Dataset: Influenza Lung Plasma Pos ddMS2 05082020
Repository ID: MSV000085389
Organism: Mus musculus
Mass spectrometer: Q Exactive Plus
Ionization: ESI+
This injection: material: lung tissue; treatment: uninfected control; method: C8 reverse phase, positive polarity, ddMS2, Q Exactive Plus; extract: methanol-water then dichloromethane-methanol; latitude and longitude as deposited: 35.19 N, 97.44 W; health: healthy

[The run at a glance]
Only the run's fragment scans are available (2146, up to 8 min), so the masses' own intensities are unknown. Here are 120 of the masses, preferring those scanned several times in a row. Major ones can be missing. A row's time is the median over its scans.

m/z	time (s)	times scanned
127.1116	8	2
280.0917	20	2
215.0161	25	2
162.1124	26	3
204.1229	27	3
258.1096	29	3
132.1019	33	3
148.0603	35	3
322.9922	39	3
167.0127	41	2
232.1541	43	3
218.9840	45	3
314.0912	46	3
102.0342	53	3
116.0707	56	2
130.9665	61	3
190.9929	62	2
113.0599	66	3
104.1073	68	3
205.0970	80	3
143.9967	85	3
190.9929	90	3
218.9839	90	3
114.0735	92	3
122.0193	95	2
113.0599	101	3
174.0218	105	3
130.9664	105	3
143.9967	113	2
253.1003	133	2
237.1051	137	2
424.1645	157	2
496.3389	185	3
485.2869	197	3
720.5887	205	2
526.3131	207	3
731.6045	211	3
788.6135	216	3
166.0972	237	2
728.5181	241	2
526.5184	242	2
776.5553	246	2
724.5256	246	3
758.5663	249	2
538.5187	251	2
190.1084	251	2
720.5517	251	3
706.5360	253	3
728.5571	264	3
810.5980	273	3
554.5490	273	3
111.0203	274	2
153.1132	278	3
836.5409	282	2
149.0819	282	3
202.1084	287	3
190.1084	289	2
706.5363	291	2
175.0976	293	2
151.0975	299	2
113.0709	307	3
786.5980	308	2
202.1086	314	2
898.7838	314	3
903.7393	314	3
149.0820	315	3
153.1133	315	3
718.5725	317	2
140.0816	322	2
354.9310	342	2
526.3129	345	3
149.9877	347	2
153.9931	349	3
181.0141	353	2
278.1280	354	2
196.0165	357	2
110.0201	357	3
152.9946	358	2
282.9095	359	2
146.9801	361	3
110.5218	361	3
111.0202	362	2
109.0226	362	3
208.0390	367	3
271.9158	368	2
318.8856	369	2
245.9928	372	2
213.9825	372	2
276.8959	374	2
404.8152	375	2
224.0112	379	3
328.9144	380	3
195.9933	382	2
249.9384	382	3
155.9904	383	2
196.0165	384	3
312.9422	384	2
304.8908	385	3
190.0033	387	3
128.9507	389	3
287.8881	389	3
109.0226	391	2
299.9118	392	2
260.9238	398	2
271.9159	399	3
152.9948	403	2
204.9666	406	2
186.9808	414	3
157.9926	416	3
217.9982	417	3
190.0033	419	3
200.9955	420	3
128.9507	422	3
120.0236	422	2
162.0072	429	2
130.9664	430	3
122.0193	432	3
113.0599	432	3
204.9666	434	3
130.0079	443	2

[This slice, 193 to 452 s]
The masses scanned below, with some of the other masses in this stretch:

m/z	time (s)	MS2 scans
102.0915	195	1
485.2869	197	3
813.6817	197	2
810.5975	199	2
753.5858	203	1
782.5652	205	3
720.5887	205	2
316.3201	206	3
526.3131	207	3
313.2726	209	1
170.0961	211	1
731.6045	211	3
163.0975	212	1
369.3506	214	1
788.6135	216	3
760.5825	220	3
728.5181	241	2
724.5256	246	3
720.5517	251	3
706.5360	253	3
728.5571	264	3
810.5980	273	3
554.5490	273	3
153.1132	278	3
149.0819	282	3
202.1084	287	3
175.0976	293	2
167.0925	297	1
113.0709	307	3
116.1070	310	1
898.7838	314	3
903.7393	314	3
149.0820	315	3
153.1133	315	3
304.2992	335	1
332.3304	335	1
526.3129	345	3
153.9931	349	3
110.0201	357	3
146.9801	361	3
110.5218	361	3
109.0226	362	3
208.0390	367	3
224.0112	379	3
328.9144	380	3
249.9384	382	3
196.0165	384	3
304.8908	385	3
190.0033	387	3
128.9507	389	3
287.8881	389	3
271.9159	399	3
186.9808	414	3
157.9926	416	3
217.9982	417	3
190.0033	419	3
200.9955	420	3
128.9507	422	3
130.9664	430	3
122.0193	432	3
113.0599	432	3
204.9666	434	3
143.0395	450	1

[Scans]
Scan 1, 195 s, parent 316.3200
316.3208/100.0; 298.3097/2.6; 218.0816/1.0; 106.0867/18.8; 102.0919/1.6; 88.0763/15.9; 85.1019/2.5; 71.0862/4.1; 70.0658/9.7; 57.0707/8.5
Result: Ion formula C19H42NO2+; adduct and structure open.
Peaks: 57.0707 = C4H9+; 71.0862 = C5H11+; 85.1019 = C6H13+; 316.3208 = C19H42NO2+ (precursor)

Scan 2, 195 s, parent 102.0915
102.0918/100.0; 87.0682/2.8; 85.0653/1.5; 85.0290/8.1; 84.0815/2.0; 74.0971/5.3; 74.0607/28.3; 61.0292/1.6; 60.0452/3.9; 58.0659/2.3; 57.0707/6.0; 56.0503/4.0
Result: Ion formula C5H12NO+; adduct and structure open. Class: Carboxylic acids and derivatives. Possibly formed in the source.
Peaks: 56.0503 = C3H6N+ loss of C2H6O; 57.0707 = C4H9+ loss of CH3NO; 58.0659 = C3H8N+ loss of C2H4O; 60.0452 = C2H6NO+ loss of C3H6; 74.0607 = C3H8NO+ loss of C2H4; 74.0971 = C4H12N+ loss of CO; 84.0815 = C5H10N+ loss of H2O; 85.0653 = C5H9O+ loss of NH3; 102.0918 = C5H12NO+ (precursor)

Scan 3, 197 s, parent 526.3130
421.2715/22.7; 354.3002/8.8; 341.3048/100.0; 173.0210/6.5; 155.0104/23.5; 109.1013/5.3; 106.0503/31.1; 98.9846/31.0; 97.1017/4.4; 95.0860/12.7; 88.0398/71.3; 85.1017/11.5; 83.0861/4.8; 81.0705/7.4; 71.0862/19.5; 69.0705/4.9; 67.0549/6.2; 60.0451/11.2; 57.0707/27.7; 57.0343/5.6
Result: [M+H]+ of LPS 18:0, C24H48NO9P.
Peaks: 57.0343 = C3H5O+; 57.0707 = C4H9+; 60.0451 = C2H6NO+; 67.0549 = C5H7+; 69.0705 = C5H9+; 71.0862 = C5H11+; 81.0705 = C6H9+; 83.0861 = C6H11+; 85.1017 = C6H13+; 88.0398 = C3H6NO2+; 95.0860 = C7H11+; 97.1017 = C7H13+; 98.9846 = H4O4P+; 106.0503 = C3H8NO3+; 109.1013 = C8H13+; 155.0104 = C3H8O5P+; 173.0210 = C3H10O6P+; 341.3048 = C21H41O3+; 354.3002 = C21H40NO3+; 421.2715 = C21H42O6P+

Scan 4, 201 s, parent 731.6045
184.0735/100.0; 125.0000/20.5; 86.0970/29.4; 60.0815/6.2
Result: [M+H]+ of SM 36:1;O2, C41H83N2O6P (rule-based lipid annotation).
Peaks: 60.0815 = C3H10N+; 86.0970 = C5H12N+; 125.0000 = C2H6O4P+; 184.0735 = C5H15NO4P+

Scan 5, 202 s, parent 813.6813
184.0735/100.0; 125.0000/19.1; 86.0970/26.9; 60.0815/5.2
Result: [M+H]+ of SM 42:2;O2, C47H93N2O6P (rule-based lipid annotation).
Peaks: 60.0815 = C3H10N+; 86.0970 = C5H12N+; 125.0000 = C2H6O4P+; 184.0735 = C5H15NO4P+

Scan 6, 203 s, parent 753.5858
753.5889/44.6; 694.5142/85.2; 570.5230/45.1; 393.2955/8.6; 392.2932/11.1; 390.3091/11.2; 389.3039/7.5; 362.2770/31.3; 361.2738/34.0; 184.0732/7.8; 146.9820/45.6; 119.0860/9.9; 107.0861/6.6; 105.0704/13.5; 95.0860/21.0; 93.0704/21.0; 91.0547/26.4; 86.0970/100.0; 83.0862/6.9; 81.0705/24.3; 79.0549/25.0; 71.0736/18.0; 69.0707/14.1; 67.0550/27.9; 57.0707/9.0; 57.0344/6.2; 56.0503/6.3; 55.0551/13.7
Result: Ion formula C41H83N2NaO6P+; adduct and structure open. Class: Sphingolipids.
Peaks: 55.0551 = C4H7+; 56.0503 = C3H6N+; 57.0344 = C3H5O+; 57.0707 = C4H9+; 67.0550 = C5H7+; 69.0707 = C5H9+; 79.0549 = C6H7+; 81.0705 = C6H9+; 83.0862 = C6H11+; 86.0970 = C5H12N+; 91.0547 = C7H7+; 93.0704 = C7H9+; 95.0860 = C7H11+; 105.0704 = C8H9+; 107.0861 = C8H11+; 119.0860 = C9H11+; 146.9820 = C2H5NaO4P+; 570.5230 = C36H69NNaO2+; 694.5142 = C38H74NNaO6P+ loss of C3H9N; 753.5889 = C41H83N2NaO6P+ (precursor)

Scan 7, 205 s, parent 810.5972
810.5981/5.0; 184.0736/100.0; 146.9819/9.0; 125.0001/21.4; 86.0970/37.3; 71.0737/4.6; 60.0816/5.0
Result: C46H85NO8P+; most likely C46H84NO8P as [M+H]+. No structure assigned. Class: Glycerophospholipids.
Peaks: 60.0816 = C3H10N+; 86.0970 = C5H12N+; 125.0001 = C2H6O4P+; 184.0736 = C5H15NO4P+; 810.5981 = C46H85NO8P+ (precursor)

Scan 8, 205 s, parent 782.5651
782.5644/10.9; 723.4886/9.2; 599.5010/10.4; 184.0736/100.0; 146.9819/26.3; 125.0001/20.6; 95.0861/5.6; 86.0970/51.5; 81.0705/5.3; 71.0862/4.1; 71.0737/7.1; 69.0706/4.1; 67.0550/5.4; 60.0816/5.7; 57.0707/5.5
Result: Ion formula C42H82NNaO8P+; adduct and structure open. Class: Glycerophospholipids.
Peaks: 57.0707 = C4H9+; 60.0816 = C3H10N+; 67.0550 = C5H7+; 69.0706 = C5H9+; 71.0862 = C5H11+; 81.0705 = C6H9+; 86.0970 = C5H12N+; 95.0861 = C7H11+; 146.9819 = C2H5NaO4P+; 599.5010 = C37H68NaO4+; 782.5644 = C42H82NNaO8P+ (precursor)

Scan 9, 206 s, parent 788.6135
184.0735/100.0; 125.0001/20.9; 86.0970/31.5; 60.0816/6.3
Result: Lipid: PC 36:1 (C44H86NO8P, [M+H]+).
Peaks: 60.0816 = C3H10N+; 86.0970 = C5H12N+; 125.0001 = C2H6O4P+; 184.0735 = C5H15NO4P+

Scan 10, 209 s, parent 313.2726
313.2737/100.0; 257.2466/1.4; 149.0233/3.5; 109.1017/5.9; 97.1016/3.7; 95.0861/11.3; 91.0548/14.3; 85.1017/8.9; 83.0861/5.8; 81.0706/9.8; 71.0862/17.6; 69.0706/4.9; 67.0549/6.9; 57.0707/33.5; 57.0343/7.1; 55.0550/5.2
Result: Ion formula C19H37O3+; adduct and structure open. Class: Glycerolipids.
Peaks: 55.0550 = C4H7+; 57.0343 = C3H5O+; 57.0707 = C4H9+; 67.0549 = C5H7+; 69.0706 = C5H9+; 71.0862 = C5H11+; 81.0706 = C6H9+; 83.0861 = C6H11+; 85.1017 = C6H13+; 91.0548 = C7H7+; 95.0861 = C7H11+; 97.1016 = C7H13+; 109.1017 = C8H13+; 313.2737 = C19H37O3+ (precursor)

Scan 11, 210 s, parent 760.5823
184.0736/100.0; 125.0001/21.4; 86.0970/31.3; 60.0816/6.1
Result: Fragments are those of a phosphatidylcholine. Mass fits PC 34:1, C42H82NO8P, as [M+H]+.
Peaks: 60.0816 = C3H10N+; 86.0970 = C5H12N+; 125.0001 = C2H6O4P+; 184.0736 = C5H15NO4P+

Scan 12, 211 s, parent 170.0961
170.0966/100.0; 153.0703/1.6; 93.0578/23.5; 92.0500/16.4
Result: Ion formula C12H12N+; adduct and structure open. Class: Benzene and substituted derivatives.
Peaks: 92.0500 = C6H6N+ loss of C6H6; 93.0578 = C6H7N+•; 153.0703 = C12H9+ loss of NH3; 170.0966 = C12H12N+ (precursor)

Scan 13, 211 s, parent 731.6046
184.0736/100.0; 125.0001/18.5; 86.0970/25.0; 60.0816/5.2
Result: Level 3: SM 36:1;O2 | C41H83N2O6P | [M+H]+.
Peaks: 60.0816 = C3H10N+; 86.0970 = C5H12N+; 125.0001 = C2H6O4P+; 184.0736 = C5H15NO4P+

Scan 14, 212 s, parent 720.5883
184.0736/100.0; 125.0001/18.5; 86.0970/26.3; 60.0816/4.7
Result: Level 3: PC O-32:0 | C40H82NO7P | [M+H]+.
Peaks: 60.0816 = C3H10N+; 86.0970 = C5H12N+; 125.0001 = C2H6O4P+; 184.0736 = C5H15NO4P+

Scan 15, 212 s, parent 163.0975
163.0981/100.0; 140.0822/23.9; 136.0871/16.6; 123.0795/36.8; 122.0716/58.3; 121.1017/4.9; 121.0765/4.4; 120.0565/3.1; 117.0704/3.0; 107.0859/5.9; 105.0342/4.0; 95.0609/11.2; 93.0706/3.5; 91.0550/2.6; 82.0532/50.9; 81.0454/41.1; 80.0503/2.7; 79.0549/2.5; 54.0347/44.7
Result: Ion formula C8H11N4+; adduct and structure open.
Peaks: 54.0347 = C3H4N+; 79.0549 = C6H7+ loss of C2H4N4; 80.0503 = C5H6N+ loss of C3H5N3; 81.0454 = C4H5N2+ loss of C4H6N2; 95.0609 = C5H7N2+ loss of C3H4N2; 120.0565 = C6H6N3+ loss of C2H5N; 121.0765 = C7H9N2+ loss of CH2N2; 122.0716 = C6H8N3+ loss of C2H3N; 123.0795 = C6H9N3+•; 136.0871 = C7H10N3+ loss of HCN; 163.0981 = C8H11N4+ (precursor)

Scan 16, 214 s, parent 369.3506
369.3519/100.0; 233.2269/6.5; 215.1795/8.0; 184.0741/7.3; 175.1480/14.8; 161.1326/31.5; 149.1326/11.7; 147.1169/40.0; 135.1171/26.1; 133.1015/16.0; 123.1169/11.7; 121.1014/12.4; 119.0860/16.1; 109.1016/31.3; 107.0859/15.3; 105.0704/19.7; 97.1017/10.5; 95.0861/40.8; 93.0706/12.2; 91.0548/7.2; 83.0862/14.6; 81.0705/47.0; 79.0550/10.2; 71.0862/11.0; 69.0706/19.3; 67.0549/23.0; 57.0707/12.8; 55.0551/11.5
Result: Ion formula C27H45+; adduct and structure open. Class: Steroids and steroid derivatives.
Peaks: 55.0551 = C4H7+; 57.0707 = C4H9+; 67.0549 = C5H7+; 69.0706 = C5H9+; 71.0862 = C5H11+; 79.0550 = C6H7+; 81.0705 = C6H9+; 83.0862 = C6H11+; 91.0548 = C7H7+; 93.0706 = C7H9+; 95.0861 = C7H11+; 97.1017 = C7H13+; 105.0704 = C8H9+; 107.0859 = C8H11+; 109.1016 = C8H13+; 119.0860 = C9H11+; 121.1014 = C9H13+; 123.1169 = C9H15+; 133.1015 = C10H13+; 135.1171 = C10H15+; 147.1169 = C11H15+; 149.1326 = C11H17+; 161.1326 = C12H17+; 175.1480 = C13H19+; 215.1795 = C16H23+; 233.2269 = C17H29+; 369.3519 = C27H45+ (precursor)

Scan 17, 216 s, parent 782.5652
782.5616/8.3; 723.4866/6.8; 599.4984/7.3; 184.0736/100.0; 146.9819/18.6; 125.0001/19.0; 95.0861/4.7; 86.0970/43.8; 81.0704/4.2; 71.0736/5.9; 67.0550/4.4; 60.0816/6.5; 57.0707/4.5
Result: Ion formula C42H82NNaO8P+; adduct and structure open. Class: Glycerophospholipids.
Peaks: 57.0707 = C4H9+; 60.0816 = C3H10N+; 67.0550 = C5H7+; 81.0704 = C6H9+; 86.0970 = C5H12N+; 95.0861 = C7H11+; 146.9819 = C2H5NaO4P+; 782.5616 = C42H82NNaO8P+ (precursor)

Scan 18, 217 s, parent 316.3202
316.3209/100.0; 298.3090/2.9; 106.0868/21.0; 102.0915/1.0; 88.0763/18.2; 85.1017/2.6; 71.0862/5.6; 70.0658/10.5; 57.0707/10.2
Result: Ion formula C19H42NO2+; adduct and structure open.
Peaks: 57.0707 = C4H9+; 71.0862 = C5H11+; 85.1017 = C6H13+; 316.3209 = C19H42NO2+ (precursor)

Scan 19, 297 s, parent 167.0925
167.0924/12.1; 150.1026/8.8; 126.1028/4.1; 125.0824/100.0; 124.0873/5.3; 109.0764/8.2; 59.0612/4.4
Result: C7H11N4O+; most likely C7H10N4O as [M+H]+. No structure assigned. Class: Organonitrogen compounds.
Peaks: 59.0612 = C2H7N2+; 109.0764 = C6H9N2+ loss of CH2N2O; 124.0873 = C6H10N3+ loss of HNCO; 125.0824 = C5H9N4+ loss of C2H2O; 167.0924 = C7H11N4O+ (precursor)
Ranked candidates for C7H10N4O [M+H]+: CC(=O)Nc1nc(C)nc(C)n1 (in silico), p=0.06; CC(=O)Nc1nnc(C)c(C)n1 (in silico), p=0.05; N-[6-(methylamino)pyrimidin-4-yl]acetamide, CNc1cc(NC(C)=O)ncn1, p=0.04; not listed, p=0.85

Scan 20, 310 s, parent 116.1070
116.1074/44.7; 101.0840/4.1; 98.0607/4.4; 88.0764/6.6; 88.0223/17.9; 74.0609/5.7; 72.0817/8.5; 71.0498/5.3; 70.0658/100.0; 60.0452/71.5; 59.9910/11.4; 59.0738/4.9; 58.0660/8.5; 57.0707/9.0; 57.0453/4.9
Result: Ion formula C6H14NO+; adduct and structure open.
Peaks: 57.0707 = C4H9+ loss of C2H5NO; 58.0660 = C3H8N+ loss of C3H6O; 60.0452 = C2H6NO+ loss of C4H8; 70.0658 = C4H8N+ loss of C2H6O; 71.0498 = C4H7O+ loss of C2H7N; 72.0817 = C4H10N+ loss of C2H4O; 74.0609 = C3H8NO+ loss of C3H6; 88.0764 = C4H10NO+ loss of C2H4; 116.1074 = C6H14NO+ (precursor)

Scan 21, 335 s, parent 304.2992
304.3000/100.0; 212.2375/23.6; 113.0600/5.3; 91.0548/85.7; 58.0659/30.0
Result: Ion formula C21H38N+; adduct and structure open. Class: Benzene and substituted derivatives.
Peaks: 58.0659 = C3H8N+; 91.0548 = C7H7+; 212.2375 = C14H30N+ loss of C7H8; 304.3000 = C21H38N+ (precursor)

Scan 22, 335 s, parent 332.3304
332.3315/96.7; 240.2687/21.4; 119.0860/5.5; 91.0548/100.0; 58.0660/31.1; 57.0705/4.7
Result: Ion formula C23H42N+; adduct and structure open. Class: Benzene and substituted derivatives.
Peaks: 57.0705 = C4H9+; 58.0660 = C3H8N+; 91.0548 = C7H7+; 119.0860 = C9H11+; 240.2687 = C16H34N+ loss of C7H8; 332.3315 = C23H42N+ (precursor)

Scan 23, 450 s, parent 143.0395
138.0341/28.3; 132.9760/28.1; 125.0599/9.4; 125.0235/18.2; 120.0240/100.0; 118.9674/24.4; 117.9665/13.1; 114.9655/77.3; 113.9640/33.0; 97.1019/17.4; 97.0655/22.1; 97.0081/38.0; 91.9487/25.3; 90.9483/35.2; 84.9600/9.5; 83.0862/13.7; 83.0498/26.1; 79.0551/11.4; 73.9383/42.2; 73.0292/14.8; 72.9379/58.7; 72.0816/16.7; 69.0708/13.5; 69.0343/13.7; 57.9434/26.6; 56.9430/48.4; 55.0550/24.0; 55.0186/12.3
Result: Fragments with one fitting formula: 97.0655 C6H9O+, 83.0498 C5H7O+, 79.0551 C6H7+, 69.0708 C5H9+, 69.0343 C4H5O+, 55.0550 C4H7+. No confident formula. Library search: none.

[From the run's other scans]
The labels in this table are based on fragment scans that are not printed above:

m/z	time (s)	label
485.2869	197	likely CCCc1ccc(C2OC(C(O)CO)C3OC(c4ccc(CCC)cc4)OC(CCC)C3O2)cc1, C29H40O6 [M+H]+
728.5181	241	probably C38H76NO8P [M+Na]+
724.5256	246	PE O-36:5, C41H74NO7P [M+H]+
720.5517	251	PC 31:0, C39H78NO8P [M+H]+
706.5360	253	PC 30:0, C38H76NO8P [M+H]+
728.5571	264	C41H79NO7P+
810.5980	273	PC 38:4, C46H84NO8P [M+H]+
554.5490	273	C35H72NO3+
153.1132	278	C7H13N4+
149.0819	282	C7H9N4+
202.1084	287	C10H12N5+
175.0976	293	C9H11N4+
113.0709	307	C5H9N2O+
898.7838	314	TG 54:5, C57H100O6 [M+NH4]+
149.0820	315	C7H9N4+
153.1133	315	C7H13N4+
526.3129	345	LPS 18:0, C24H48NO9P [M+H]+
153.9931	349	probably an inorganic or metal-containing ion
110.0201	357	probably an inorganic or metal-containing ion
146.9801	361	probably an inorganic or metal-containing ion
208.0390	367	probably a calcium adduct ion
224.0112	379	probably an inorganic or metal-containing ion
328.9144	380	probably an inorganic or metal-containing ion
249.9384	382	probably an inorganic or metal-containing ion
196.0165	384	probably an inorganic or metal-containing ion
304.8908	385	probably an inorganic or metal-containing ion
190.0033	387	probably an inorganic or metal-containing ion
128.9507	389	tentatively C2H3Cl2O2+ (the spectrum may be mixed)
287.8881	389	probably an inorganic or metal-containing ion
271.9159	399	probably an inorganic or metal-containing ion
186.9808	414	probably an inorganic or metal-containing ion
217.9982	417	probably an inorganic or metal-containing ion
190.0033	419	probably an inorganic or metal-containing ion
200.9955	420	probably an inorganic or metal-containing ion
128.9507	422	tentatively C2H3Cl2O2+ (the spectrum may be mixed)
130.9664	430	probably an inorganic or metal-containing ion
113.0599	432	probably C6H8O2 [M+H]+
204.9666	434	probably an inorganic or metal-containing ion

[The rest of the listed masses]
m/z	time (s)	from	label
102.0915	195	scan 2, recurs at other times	C5H12NO+ (perhaps background, or a peak's tail)
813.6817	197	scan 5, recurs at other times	SM 42:2;O2, C47H93N2O6P [M+H]+ (perhaps background, or a peak's tail)
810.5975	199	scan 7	probably C46H84NO8P [M+H]+
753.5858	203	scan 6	C41H83N2NaO6P+
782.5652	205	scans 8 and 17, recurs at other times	C42H82NNaO8P+ (perhaps background, or a peak's tail)
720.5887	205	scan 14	PC O-32:0, C40H82NO7P [M+H]+
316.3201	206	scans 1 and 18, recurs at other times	C19H42NO2+ (perhaps background, or a peak's tail)
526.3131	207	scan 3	LPS 18:0, C24H48NO9P [M+H]+
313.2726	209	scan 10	C19H37O3+
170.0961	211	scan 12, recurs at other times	C12H12N+ (perhaps background, or a peak's tail)
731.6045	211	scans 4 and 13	SM 36:1;O2, C41H83N2O6P [M+H]+
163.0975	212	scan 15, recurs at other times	C8H11N4+ (perhaps background, or a peak's tail)
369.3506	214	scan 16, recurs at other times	C27H45+ (perhaps background, or a peak's tail)
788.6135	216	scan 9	PC 36:1, C44H86NO8P [M+H]+
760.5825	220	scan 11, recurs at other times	PC 34:1, C42H82NO8P [M+H]+ (perhaps background, or a peak's tail)
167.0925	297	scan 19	probably C7H10N4O [M+H]+
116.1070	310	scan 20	C6H14NO+
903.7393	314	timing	probably [M+Na]+ of the molecule that gives 898.7838 (TG 54:5)
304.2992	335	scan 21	C21H38N+
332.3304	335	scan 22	C23H42N+
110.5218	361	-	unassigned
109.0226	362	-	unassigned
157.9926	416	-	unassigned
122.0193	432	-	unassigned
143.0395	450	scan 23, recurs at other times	unassigned (perhaps background, or a peak's tail)

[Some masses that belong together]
- At 314 s, 2 masses probably come from one molecule, TG 54:5 (C57H100O6): 898.7838 [M+NH4]+ and 903.7393 [M+Na]+.